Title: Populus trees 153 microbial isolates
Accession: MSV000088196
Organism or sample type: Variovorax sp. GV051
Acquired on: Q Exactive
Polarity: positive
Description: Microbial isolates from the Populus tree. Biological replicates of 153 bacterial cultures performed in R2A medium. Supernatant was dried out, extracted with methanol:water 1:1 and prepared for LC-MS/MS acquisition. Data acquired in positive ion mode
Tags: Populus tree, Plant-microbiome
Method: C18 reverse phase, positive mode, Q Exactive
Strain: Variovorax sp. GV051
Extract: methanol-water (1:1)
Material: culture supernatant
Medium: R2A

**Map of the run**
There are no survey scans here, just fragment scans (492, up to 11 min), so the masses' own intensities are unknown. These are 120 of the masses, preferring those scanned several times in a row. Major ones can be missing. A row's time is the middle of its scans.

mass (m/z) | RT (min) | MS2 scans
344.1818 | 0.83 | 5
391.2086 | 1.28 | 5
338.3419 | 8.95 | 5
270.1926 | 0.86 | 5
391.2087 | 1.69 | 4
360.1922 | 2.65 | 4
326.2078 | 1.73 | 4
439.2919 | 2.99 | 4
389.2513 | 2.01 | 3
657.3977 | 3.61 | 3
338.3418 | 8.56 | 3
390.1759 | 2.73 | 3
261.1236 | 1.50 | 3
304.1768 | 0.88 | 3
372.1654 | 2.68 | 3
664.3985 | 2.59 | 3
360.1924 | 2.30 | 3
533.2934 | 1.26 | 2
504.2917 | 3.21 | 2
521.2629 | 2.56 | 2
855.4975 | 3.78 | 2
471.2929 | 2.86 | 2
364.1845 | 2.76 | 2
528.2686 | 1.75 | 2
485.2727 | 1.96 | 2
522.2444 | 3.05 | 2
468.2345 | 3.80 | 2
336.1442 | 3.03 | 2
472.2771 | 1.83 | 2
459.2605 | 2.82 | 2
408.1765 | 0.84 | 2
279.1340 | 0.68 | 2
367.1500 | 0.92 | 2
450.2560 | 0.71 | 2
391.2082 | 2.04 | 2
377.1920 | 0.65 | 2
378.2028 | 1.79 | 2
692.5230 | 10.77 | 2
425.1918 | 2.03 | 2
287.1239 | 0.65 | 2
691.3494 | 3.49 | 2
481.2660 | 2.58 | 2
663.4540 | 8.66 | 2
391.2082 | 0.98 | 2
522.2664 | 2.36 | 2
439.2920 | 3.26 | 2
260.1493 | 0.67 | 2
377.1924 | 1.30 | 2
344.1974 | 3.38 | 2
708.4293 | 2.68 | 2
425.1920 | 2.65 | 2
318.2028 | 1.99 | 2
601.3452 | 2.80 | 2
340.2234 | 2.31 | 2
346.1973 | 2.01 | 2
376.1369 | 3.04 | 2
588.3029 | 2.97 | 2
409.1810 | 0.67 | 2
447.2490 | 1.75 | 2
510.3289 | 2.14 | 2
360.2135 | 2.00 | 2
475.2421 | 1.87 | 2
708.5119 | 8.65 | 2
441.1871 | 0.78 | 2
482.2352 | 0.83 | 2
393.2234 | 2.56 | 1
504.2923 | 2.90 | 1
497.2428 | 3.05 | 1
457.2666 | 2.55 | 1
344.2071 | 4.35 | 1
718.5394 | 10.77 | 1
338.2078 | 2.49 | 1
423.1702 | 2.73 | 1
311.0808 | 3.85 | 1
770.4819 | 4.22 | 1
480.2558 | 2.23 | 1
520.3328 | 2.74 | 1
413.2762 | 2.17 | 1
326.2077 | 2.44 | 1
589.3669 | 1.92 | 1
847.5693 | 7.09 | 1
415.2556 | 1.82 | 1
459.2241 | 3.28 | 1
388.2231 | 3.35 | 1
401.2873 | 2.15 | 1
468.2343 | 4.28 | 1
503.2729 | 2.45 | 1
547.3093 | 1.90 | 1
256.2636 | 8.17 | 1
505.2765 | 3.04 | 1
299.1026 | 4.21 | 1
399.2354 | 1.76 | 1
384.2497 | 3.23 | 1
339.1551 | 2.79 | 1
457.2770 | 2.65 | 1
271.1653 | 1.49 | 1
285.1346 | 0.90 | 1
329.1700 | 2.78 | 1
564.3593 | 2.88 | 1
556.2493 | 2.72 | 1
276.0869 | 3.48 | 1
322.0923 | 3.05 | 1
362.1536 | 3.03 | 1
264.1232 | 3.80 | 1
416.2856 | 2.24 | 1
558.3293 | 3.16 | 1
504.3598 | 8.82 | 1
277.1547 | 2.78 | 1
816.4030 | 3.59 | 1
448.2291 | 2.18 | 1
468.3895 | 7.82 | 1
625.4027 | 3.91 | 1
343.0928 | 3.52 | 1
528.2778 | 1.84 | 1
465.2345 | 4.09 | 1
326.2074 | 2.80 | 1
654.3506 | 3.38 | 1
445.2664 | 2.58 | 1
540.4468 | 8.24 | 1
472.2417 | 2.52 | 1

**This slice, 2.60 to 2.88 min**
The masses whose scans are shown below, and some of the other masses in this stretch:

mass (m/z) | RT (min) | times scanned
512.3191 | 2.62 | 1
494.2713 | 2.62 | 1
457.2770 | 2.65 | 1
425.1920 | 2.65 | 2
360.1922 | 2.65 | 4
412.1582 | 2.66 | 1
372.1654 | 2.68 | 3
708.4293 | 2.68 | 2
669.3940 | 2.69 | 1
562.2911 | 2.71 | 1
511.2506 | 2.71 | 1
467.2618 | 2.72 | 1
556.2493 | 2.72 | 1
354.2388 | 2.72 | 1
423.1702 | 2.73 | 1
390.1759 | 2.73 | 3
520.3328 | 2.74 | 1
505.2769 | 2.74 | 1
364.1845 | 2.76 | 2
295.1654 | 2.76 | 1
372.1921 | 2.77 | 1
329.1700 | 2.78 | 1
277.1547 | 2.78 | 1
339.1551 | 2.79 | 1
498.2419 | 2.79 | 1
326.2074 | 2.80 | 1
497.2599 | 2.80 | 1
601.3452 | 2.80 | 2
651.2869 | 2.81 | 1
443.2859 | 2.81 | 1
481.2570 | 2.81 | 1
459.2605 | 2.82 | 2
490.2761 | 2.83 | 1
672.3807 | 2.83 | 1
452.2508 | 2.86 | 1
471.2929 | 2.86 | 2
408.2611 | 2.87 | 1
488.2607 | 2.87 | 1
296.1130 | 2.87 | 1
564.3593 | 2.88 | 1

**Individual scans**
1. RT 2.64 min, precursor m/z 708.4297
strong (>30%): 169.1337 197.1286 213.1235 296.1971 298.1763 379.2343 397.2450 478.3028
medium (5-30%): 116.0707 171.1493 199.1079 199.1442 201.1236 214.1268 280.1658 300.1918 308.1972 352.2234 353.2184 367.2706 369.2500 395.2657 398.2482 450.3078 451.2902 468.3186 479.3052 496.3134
[M+H]+ of C34H57N7O9; probably CC(C)C(NC(=O)C(NC(=O)C1CCCN1C(=O)C(N)C(C)O)C(C)C)C(=O)NC(C(=O)N1CCCC1C(=O)N1CCCC1C(=O)O)C(C)C or a near isomer.
Fragment ions:
  496.3134 = C24H42N5O6+
  308.1972 = C16H26N3O3+
  300.1918 = C14H26N3O4+
  298.1763 = C14H24N3O4+
  296.1971 = C15H26N3O3+
  280.1658 = C14H22N3O3+
  213.1235 = C10H17N2O3+
  201.1236 = C9H17N2O3+
  199.1442 = C10H19N2O2+
  199.1079 = C9H15N2O3+
  197.1286 = C10H17N2O2+
  171.1493 = C9H19N2O+
  169.1337 = C9H17N2O+
  116.0707 = C5H10NO2+

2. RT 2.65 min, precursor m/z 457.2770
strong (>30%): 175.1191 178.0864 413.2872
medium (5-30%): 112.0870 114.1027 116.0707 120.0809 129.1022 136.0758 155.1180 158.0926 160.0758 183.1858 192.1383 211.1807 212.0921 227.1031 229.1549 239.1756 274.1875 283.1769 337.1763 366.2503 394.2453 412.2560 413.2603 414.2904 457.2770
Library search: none. Candidate ion formulas, none certain: C20H37N6O6+, score 0.29. Mass differences fit CO2 to 413.2872, CH3NO to 412.2560. Fragments with one fitting formula: 158.0926 C6H12N3O2+, 155.1180 C8H15N2O+, 136.0758 C8H10NO+, 116.0707 C5H10NO2+, 114.1027 C5H12N3+, 112.0870 C5H10N3+.

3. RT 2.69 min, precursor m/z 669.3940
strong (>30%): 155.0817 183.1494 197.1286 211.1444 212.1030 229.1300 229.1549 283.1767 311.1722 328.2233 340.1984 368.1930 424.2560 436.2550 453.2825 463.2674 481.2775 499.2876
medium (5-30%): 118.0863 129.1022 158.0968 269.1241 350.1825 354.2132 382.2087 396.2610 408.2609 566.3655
Ion C30H53N8O9+, likely [M+H]+ of C30H52N8O9; structure open.
Fragment ions:
  566.3655 = C27H48N7O6+
  499.2876 = C22H39N6O7+
  481.2775 = C22H37N6O6+
  463.2674 = C22H35N6O5+
  340.1984 = C15H26N5O4+
  328.2233 = C16H30N3O4+
  283.1767 = C13H23N4O3+
  229.1549 = C11H21N2O3+
  229.1300 = C9H17N4O3+
  212.1030 = C9H14N3O3+
  211.1444 = C11H19N2O2+
  197.1286 = C10H17N2O2+
  183.1494 = C10H19N2O+
  158.0968 = C11H12N+
  155.0817 = C7H11N2O2+
  118.0863 = C5H12NO2+

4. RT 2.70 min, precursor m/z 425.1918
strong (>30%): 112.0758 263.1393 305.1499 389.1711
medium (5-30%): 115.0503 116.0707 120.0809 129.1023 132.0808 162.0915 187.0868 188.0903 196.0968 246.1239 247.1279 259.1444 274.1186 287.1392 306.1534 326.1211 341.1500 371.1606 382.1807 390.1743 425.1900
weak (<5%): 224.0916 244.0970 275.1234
Ion C20H29N2O8+, likely [M+H]+ of C20H28N2O8; structure open. This scan alone may not settle the call.
Fragment ions:
  425.1900 = C20H29N2O8+ precursor
  389.1711 = C20H25N2O6+ (loss of 2 H2O)
  371.1606 = C20H23N2O5+ (loss of 3 H2O)
  341.1500 = C19H21N2O4+
  305.1499 = C16H21N2O4+
  287.1392 = C16H19N2O3+
  275.1234 = C11H19N2O6+
  263.1393 = C14H19N2O3+
  259.1444 = C15H19N2O2+
  244.0970 = C14H14NO3+
  224.0916 = C11H14NO4+
  196.0968 = C10H14NO3+
  187.0868 = C11H11N2O+
  162.0915 = C10H12NO+
  132.0808 = C9H10N+
  116.0707 = C5H10NO2+
  115.0503 = C4H7N2O2+
  112.0758 = C6H10NO+

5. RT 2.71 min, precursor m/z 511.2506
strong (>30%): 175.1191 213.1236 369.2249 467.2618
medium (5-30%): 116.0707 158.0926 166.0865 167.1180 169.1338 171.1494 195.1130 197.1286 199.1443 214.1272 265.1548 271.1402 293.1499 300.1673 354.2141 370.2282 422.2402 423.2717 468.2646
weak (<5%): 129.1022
Best ion formula, uncertain: C25H36N4NaO6+. This ion alone may not settle the call.
Fragment ions:
  467.2618 = C24H36N4NaO4+ (loss of CO2)
  423.2717 = C23H36N4NaO2+ (loss of C2O4)
  422.2402 = C23H33N3NaO3+ (loss of C2H3NO3)
  293.1499 = C15H21N2O4+
  271.1402 = C11H19N4O4+
  265.1548 = C14H21N2O3+
  213.1236 = C10H17N2O3+
  199.1443 = C10H19N2O2+
  197.1286 = C10H17N2O2+
  195.1130 = C10H15N2O2+
  175.1191 = C6H15N4O2+
  171.1494 = C9H19N2O+
  169.1338 = C9H17N2O+
  167.1180 = C9H15N2O+
  166.0865 = C9H12NO2+
  158.0926 = C6H12N3O2+
  116.0707 = C5H10NO2+

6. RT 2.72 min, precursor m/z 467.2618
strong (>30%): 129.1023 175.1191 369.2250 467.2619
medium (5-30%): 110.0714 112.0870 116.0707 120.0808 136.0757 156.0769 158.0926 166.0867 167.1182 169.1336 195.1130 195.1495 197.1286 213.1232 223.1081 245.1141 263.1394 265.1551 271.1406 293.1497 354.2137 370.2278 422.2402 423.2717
Best ion formula, uncertain: C21H35N6O6+.
Fragment ions:
  467.2619 = C21H35N6O6+ precursor
  423.2717 = C20H35N6O4+ (loss of CO2)
  422.2402 = C20H32N5O5+ (loss of CH3NO)
  369.2250 = C16H29N6O4+ (loss of C5H6O2)
  354.2137 = C16H28N5O4+
  293.1497 = C15H21N2O4+
  271.1406 = C11H19N4O4+
  265.1551 = C14H21N2O3+
  263.1394 = C14H19N2O3+
  223.1081 = C11H15N2O3+
  213.1232 = C10H17N2O3+
  197.1286 = C10H17N2O2+
  195.1495 = C11H19N2O+
  195.1130 = C10H15N2O2+
  175.1191 = C6H15N4O2+
  169.1336 = C9H17N2O+
  167.1182 = C9H15N2O+
  166.0867 = C9H12NO2+
  158.0926 = C6H12N3O2+
  156.0769 = C6H10N3O2+
  136.0757 = C8H10NO+
  116.0707 = C5H10NO2+
  112.0870 = C5H10N3+
  110.0714 = C5H8N3+

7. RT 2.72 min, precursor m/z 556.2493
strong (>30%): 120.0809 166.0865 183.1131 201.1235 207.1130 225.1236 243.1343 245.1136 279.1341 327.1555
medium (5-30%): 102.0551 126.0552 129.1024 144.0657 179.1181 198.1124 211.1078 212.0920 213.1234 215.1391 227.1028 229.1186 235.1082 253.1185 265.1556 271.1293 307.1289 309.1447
Ion C25H38N3O11+, likely [M+H]+ of C25H37N3O11; structure open.
Fragment ions:
  327.1555 = C15H23N2O6+
  309.1447 = C15H21N2O5+
  307.1289 = C15H19N2O5+
  279.1341 = C14H19N2O4+
  271.1293 = C12H19N2O5+
  265.1556 = C14H21N2O3+
  253.1185 = C12H17N2O4+
  245.1136 = C10H17N2O5+
  243.1343 = C11H19N2O4+
  235.1082 = C12H15N2O3+
  229.1186 = C10H17N2O4+
  227.1028 = C10H15N2O4+
  225.1236 = C11H17N2O3+
  215.1391 = C10H19N2O3+
  213.1234 = C10H17N2O3+
  212.0920 = C10H14NO4+
  211.1078 = C10H15N2O3+
  207.1130 = C11H15N2O2+
  201.1235 = C9H17N2O3+
  198.1124 = C10H16NO3+
  183.1131 = C9H15N2O2+
  179.1181 = C10H15N2O+
  166.0865 = C9H12NO2+
  144.0657 = C6H10NO3+
  126.0552 = C6H8NO2+
  102.0551 = C4H8NO2+

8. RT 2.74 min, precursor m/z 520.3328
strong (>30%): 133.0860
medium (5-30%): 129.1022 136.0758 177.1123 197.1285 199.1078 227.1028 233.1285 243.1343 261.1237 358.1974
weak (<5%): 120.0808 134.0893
[M+NH4]+ of C22H46O12; probably undecaethylene glycol, OCCOCCOCCOCCOCCOCCOCCOCCOCCOCCOCCO or a near isomer.
Fragment ions:
  177.1123 = C8H17O4+
  133.0860 = C6H13O3+
Chance of each structure for C22H46O12 [M+NH4]+:
  undecaethylene glycol, OCCOCCOCCOCCOCCOCCOCCOCCOCCOCCOCCO (0.38)
  something else (0.62)

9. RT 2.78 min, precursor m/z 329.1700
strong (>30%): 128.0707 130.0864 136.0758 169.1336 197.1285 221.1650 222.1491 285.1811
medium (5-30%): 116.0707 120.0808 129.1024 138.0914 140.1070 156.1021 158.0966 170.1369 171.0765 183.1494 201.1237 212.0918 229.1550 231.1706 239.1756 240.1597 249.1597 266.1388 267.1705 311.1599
Ion C15H25N2O6+, likely [M+H]+ of C15H24N2O6; structure open.
Fragment ions:
  311.1599 = C15H23N2O5+ (loss of H2O)
  285.1811 = C14H25N2O4+ (loss of CO2)
  267.1705 = C14H23N2O3+ (loss of CH2O3)
  266.1388 = C14H20NO4+ (loss of CH5NO2)
  249.1597 = C14H21N2O2+ (loss of CH4O4)
  240.1597 = C13H22NO3+ (loss of C2H3NO3)
  239.1756 = C13H23N2O2+ (loss of C2H2O4)
  231.1706 = C11H23N2O3+ (loss of C4H2O3)
  229.1550 = C11H21N2O3+
  222.1491 = C13H20NO2+
  221.1650 = C13H21N2O+
  212.0918 = C10H14NO4+
  201.1237 = C9H17N2O3+
  197.1285 = C10H17N2O2+
  183.1494 = C10H19N2O+
  171.0765 = C7H11N2O3+
  169.1336 = C9H17N2O+
  158.0966 = C11H12N+
  156.1021 = C8H14NO2+
  140.1070 = C8H14NO+
  138.0914 = C8H12NO+
  136.0758 = C8H10NO+
  130.0864 = C6H12NO2+
  128.0707 = C6H10NO2+
  116.0707 = C5H10NO2+

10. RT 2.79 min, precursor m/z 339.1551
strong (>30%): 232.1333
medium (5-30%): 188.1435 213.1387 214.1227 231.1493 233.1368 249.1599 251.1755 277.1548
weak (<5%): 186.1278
Ion C16H23N2O6+, likely [M+H]+ of C16H22N2O6; structure open. This scan alone may not settle the call.
Fragment ions:
  277.1548 = C15H21N2O3+ (loss of CH2O3)
  251.1755 = C14H23N2O2+ (loss of C2O4)
  249.1599 = C14H21N2O2+ (loss of C2H2O4)
  232.1333 = C14H18NO2+
  231.1493 = C14H19N2O+
  214.1227 = C14H16NO+
  213.1387 = C14H17N2+
  188.1435 = C13H18N+
  186.1278 = C13H16N+

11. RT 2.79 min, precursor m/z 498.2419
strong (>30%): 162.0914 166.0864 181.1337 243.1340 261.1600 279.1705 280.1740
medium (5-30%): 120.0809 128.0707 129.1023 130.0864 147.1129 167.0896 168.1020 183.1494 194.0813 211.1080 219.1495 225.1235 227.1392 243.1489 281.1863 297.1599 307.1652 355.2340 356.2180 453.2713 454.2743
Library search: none. Candidate ion formulas, none certain: C27H36N3O4S+, score 0.16. Fragments with one fitting formula: 147.1129 C6H15N2O2+, 130.0864 C6H12NO2+, 128.0707 C6H10NO2+.

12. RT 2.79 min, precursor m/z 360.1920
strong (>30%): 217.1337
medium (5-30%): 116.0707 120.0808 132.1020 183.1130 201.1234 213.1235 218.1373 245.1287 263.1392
Tentatively Pro-Phe-Pro, O=C(NC(Cc1ccccc1)C(=O)N1CCCC1C(=O)O)C1CCCN1 or a related isomer (C19H25N3O4, [M+H]+).
Fragment ions:
  263.1392 = C14H19N2O3+ (loss of C5H7NO)
  245.1287 = C14H17N2O2+
  217.1337 = C13H17N2O+
  213.1235 = C10H17N2O3+
  201.1234 = C9H17N2O3+
  183.1130 = C9H15N2O2+
  132.1020 = C6H14NO2+
  116.0707 = C5H10NO2+
Chance of each structure for C19H25N3O4 [M+H]+:
  Pro-Phe-Pro, O=C(NC(Cc1ccccc1)C(=O)N1CCCC1C(=O)O)C1CCCN1 (0.28)
  Phe-Pro-Pro, NC(Cc1ccccc1)C(=O)N1CCCC1C(=O)N1CCCC1C(=O)O (0.22)
  something else (0.50)

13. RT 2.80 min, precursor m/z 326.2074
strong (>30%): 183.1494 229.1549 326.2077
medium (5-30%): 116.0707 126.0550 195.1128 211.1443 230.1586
Ion C16H28N3O4+, likely [M+H]+ of C16H27N3O4; structure open. Class: Polypeptides.
Fragment ions:
  326.2077 = C16H28N3O4+ precursor
  229.1549 = C11H21N2O3+ (loss of C5H7NO)
  211.1443 = C11H19N2O2+
  195.1128 = C10H15N2O2+
  183.1494 = C10H19N2O+
  126.0550 = C6H8NO2+
  116.0707 = C5H10NO2+
Chance of each structure for C16H27N3O4 [M+H]+:
  Pro-Ile-Pro, CCC(C)C(NC(=O)C1CCCN1)C(=O)N1CCCC1C(=O)O (0.20)
  Pro-Pro-Ile, CCC(C)C(NC(=O)C1CCCN1C(=O)C1CCCN1)C(=O)O (0.11)
  Pro-Leu-Pro, CC(C)CC(NC(=O)C1CCCN1)C(=O)N1CCCC1C(=O)O (0.08)
  Pro-Pro-Leu, CC(C)CC(NC(=O)C1CCCN1C(=O)C1CCCN1)C(=O)O (0.05)
  something else (0.56)

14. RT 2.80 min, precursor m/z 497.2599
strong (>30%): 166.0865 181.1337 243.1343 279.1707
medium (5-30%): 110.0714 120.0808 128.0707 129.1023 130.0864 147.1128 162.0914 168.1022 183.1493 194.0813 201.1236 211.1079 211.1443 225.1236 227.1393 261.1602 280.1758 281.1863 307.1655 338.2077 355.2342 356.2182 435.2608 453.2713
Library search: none. No confident formula. Mass differences fit CO2 to 453.2713. Fragments with one fitting formula: 147.1128 C6H15N2O2+, 130.0864 C6H12NO2+, 128.0707 C6H10NO2+, 110.0714 C5H8N3+.

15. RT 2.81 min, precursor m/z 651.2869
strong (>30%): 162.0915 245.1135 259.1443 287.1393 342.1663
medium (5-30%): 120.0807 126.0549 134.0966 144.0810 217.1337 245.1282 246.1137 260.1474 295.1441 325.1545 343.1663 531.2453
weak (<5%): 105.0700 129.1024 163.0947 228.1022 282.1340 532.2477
Best ion formula, uncertain: C30H43N4O12+.
Fragment ions:
  343.1663 = C19H23N2O4+
  342.1663 = C15H24N3O6+
  325.1545 = C19H21N2O3+
  295.1441 = C18H19N2O2+
  287.1393 = C16H19N2O3+
  282.1340 = C14H20NO5+
  259.1443 = C15H19N2O2+
  245.1282 = C14H17N2O2+
  245.1135 = C10H17N2O5+
  228.1022 = C14H14NO2+
  217.1337 = C13H17N2O+
  162.0915 = C10H12NO+
  144.0810 = C10H10N+
  134.0966 = C9H12N+
  126.0549 = C6H8NO2+
  105.0700 = C8H9+

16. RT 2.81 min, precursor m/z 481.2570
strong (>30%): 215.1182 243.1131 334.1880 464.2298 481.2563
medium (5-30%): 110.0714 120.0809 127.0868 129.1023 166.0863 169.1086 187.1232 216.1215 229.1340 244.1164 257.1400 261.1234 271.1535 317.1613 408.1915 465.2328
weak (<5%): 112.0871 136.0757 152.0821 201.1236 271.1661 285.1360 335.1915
Best ion formula, uncertain: C25H33N6O4+.
Fragment ions:
  481.2563 = C25H33N6O4+ precursor
  464.2298 = C25H30N5O4+ (loss of NH3)
  408.1915 = C23H26N3O4+ (loss of C2H7N3)
  334.1880 = C16H24N5O3+
  317.1613 = C16H21N4O3+
  271.1535 = C12H21N3O4+•
  261.1234 = C14H17N2O3+
  257.1400 = C14H17N4O+
  243.1131 = C14H15N2O2+
  229.1340 = C14H17N2O+
  215.1182 = C13H15N2O+
  201.1236 = C9H17N2O3+
  187.1232 = C12H15N2+
  169.1086 = C7H13N4O+
  166.0863 = C9H12NO2+
  152.0821 = C7H10N3O+
  136.0757 = C8H10NO+
  127.0868 = C6H11N2O+
  112.0871 = C5H10N3+
  110.0714 = C5H8N3+

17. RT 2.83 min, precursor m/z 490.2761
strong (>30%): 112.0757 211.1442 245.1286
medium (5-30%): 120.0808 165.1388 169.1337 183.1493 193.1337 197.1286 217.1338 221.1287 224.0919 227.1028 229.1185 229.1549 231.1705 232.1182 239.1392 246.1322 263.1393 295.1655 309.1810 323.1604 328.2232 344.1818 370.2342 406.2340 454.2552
Best ion formula, uncertain: C22H40N3O9+. This scan alone may not settle the call.
Fragment ions:
  454.2552 = C22H36N3O7+ (loss of 2 H2O)
  406.2340 = C21H32N3O5+
  370.2342 = C18H32N3O5+
  344.1818 = C15H26N3O6+
  328.2232 = C16H30N3O4+
  309.1810 = C16H25N2O4+
  295.1655 = C15H23N2O4+
  263.1393 = C14H19N2O3+
  245.1286 = C14H17N2O2+
  239.1392 = C12H19N2O3+
  232.1182 = C10H18NO5+
  231.1705 = C11H23N2O3+
  229.1549 = C11H21N2O3+
  229.1185 = C10H17N2O4+
  227.1028 = C10H15N2O4+
  224.0919 = C11H14NO4+
  221.1287 = C12H17N2O2+
  217.1338 = C13H17N2O+
  211.1442 = C11H19N2O2+
  197.1286 = C10H17N2O2+
  193.1337 = C11H17N2O+
  183.1493 = C10H19N2O+
  169.1337 = C9H17N2O+
  165.1388 = C10H17N2+
  112.0757 = C6H10NO+

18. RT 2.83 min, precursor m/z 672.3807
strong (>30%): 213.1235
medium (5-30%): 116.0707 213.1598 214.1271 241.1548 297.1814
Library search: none. No confident formula. Fragments with one fitting formula: 116.0707 C5H10NO2+.

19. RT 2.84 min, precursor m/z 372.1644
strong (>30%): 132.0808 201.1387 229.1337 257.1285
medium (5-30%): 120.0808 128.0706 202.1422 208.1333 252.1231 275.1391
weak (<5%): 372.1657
Best ion formula, uncertain: C17H26NO8+. This scan alone may not settle the call. Much of the strong signal is not assigned to this ion.

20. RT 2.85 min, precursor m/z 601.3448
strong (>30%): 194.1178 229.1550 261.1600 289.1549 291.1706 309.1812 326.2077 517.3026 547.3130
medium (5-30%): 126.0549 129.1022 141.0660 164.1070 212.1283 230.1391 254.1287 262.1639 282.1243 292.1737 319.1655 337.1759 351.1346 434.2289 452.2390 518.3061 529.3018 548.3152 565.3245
Ion C28H49N4O10+, likely [M+H]+ of C28H48N4O10; structure open.
Fragment ions:
  565.3245 = C28H45N4O8+ (loss of 2 H2O)
  547.3130 = C28H43N4O7+ (loss of 3 H2O)
  452.2390 = C22H34N3O7+
  337.1759 = C17H25N2O5+
  326.2077 = C16H28N3O4+
  319.1655 = C17H23N2O4+
  309.1812 = C16H25N2O4+
  291.1706 = C16H23N2O3+
  289.1549 = C16H21N2O3+
  282.1243 = C16H16N3O2+
  261.1600 = C15H21N2O2+
  254.1287 = C15H16N3O+
  230.1391 = C11H20NO4+
  229.1550 = C11H21N2O3+
  212.1283 = C11H18NO3+
  194.1178 = C11H16NO2+
  164.1070 = C10H14NO+
  141.0660 = C6H9N2O2+
  126.0549 = C6H8NO2+

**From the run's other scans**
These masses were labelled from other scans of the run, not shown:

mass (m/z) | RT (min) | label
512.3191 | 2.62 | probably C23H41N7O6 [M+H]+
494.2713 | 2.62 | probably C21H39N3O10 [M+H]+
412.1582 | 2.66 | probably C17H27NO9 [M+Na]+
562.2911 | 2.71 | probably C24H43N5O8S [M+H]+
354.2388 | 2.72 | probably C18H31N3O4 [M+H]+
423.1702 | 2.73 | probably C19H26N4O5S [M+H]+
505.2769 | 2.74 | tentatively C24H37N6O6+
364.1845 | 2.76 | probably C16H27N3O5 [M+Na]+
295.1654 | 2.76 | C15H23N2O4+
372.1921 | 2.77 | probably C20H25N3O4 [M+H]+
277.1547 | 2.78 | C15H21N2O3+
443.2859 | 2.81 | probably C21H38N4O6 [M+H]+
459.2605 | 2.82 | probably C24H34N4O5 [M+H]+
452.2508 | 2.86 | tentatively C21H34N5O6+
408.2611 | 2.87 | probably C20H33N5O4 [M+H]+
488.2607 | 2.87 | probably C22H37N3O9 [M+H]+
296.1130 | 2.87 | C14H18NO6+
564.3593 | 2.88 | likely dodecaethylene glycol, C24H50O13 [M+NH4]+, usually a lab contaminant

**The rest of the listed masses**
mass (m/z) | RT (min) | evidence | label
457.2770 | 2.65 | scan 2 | unassigned
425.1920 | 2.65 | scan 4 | probably C20H28N2O8 [M+H]+
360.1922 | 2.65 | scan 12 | tentatively Pro-Phe-Pro or an isomer, C19H25N3O4 [M+H]+
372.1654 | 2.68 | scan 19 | tentatively C17H26NO8+ (the spectrum may be mixed)
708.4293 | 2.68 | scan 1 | likely CC(C)C(NC(=O)C(NC(=O)C1CCCN1C(=O)C(N)C(C)O)C(C)C)C(=O)NC(C(=O)N1CCCC1C(=O)N1CCCC1C(=O)O)C(C)C or an isomer, C34H57N7O9 [M+H]+
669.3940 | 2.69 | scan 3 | probably C30H52N8O9 [M+H]+
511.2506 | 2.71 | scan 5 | tentatively C25H36N4NaO6+
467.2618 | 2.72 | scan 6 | tentatively C21H35N6O6+
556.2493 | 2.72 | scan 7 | probably C25H37N3O11 [M+H]+
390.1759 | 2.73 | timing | probably [M+H]+ of the molecule that gives 412.1582 (C17H27NO9)
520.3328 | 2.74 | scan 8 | likely undecaethylene glycol or an isomer, C22H46O12 [M+NH4]+, usually a lab contaminant
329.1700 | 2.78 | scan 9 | probably C15H24N2O6 [M+H]+
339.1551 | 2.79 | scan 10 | probably C16H22N2O6 [M+H]+
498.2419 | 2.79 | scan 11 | unassigned
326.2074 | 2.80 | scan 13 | probably C16H27N3O4 [M+H]+
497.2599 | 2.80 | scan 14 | unassigned
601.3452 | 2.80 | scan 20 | probably C28H48N4O10 [M+H]+
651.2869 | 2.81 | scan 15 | tentatively C30H43N4O12+
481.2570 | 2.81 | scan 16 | tentatively C25H33N6O4+
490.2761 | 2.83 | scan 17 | tentatively C22H40N3O9+
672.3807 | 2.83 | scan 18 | unassigned
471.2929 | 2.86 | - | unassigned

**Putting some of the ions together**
- At 2.66 min, 2 masses probably come from one molecule, C17H27NO9: 412.1582 [M+Na]+ and 390.1759 [M+H]+.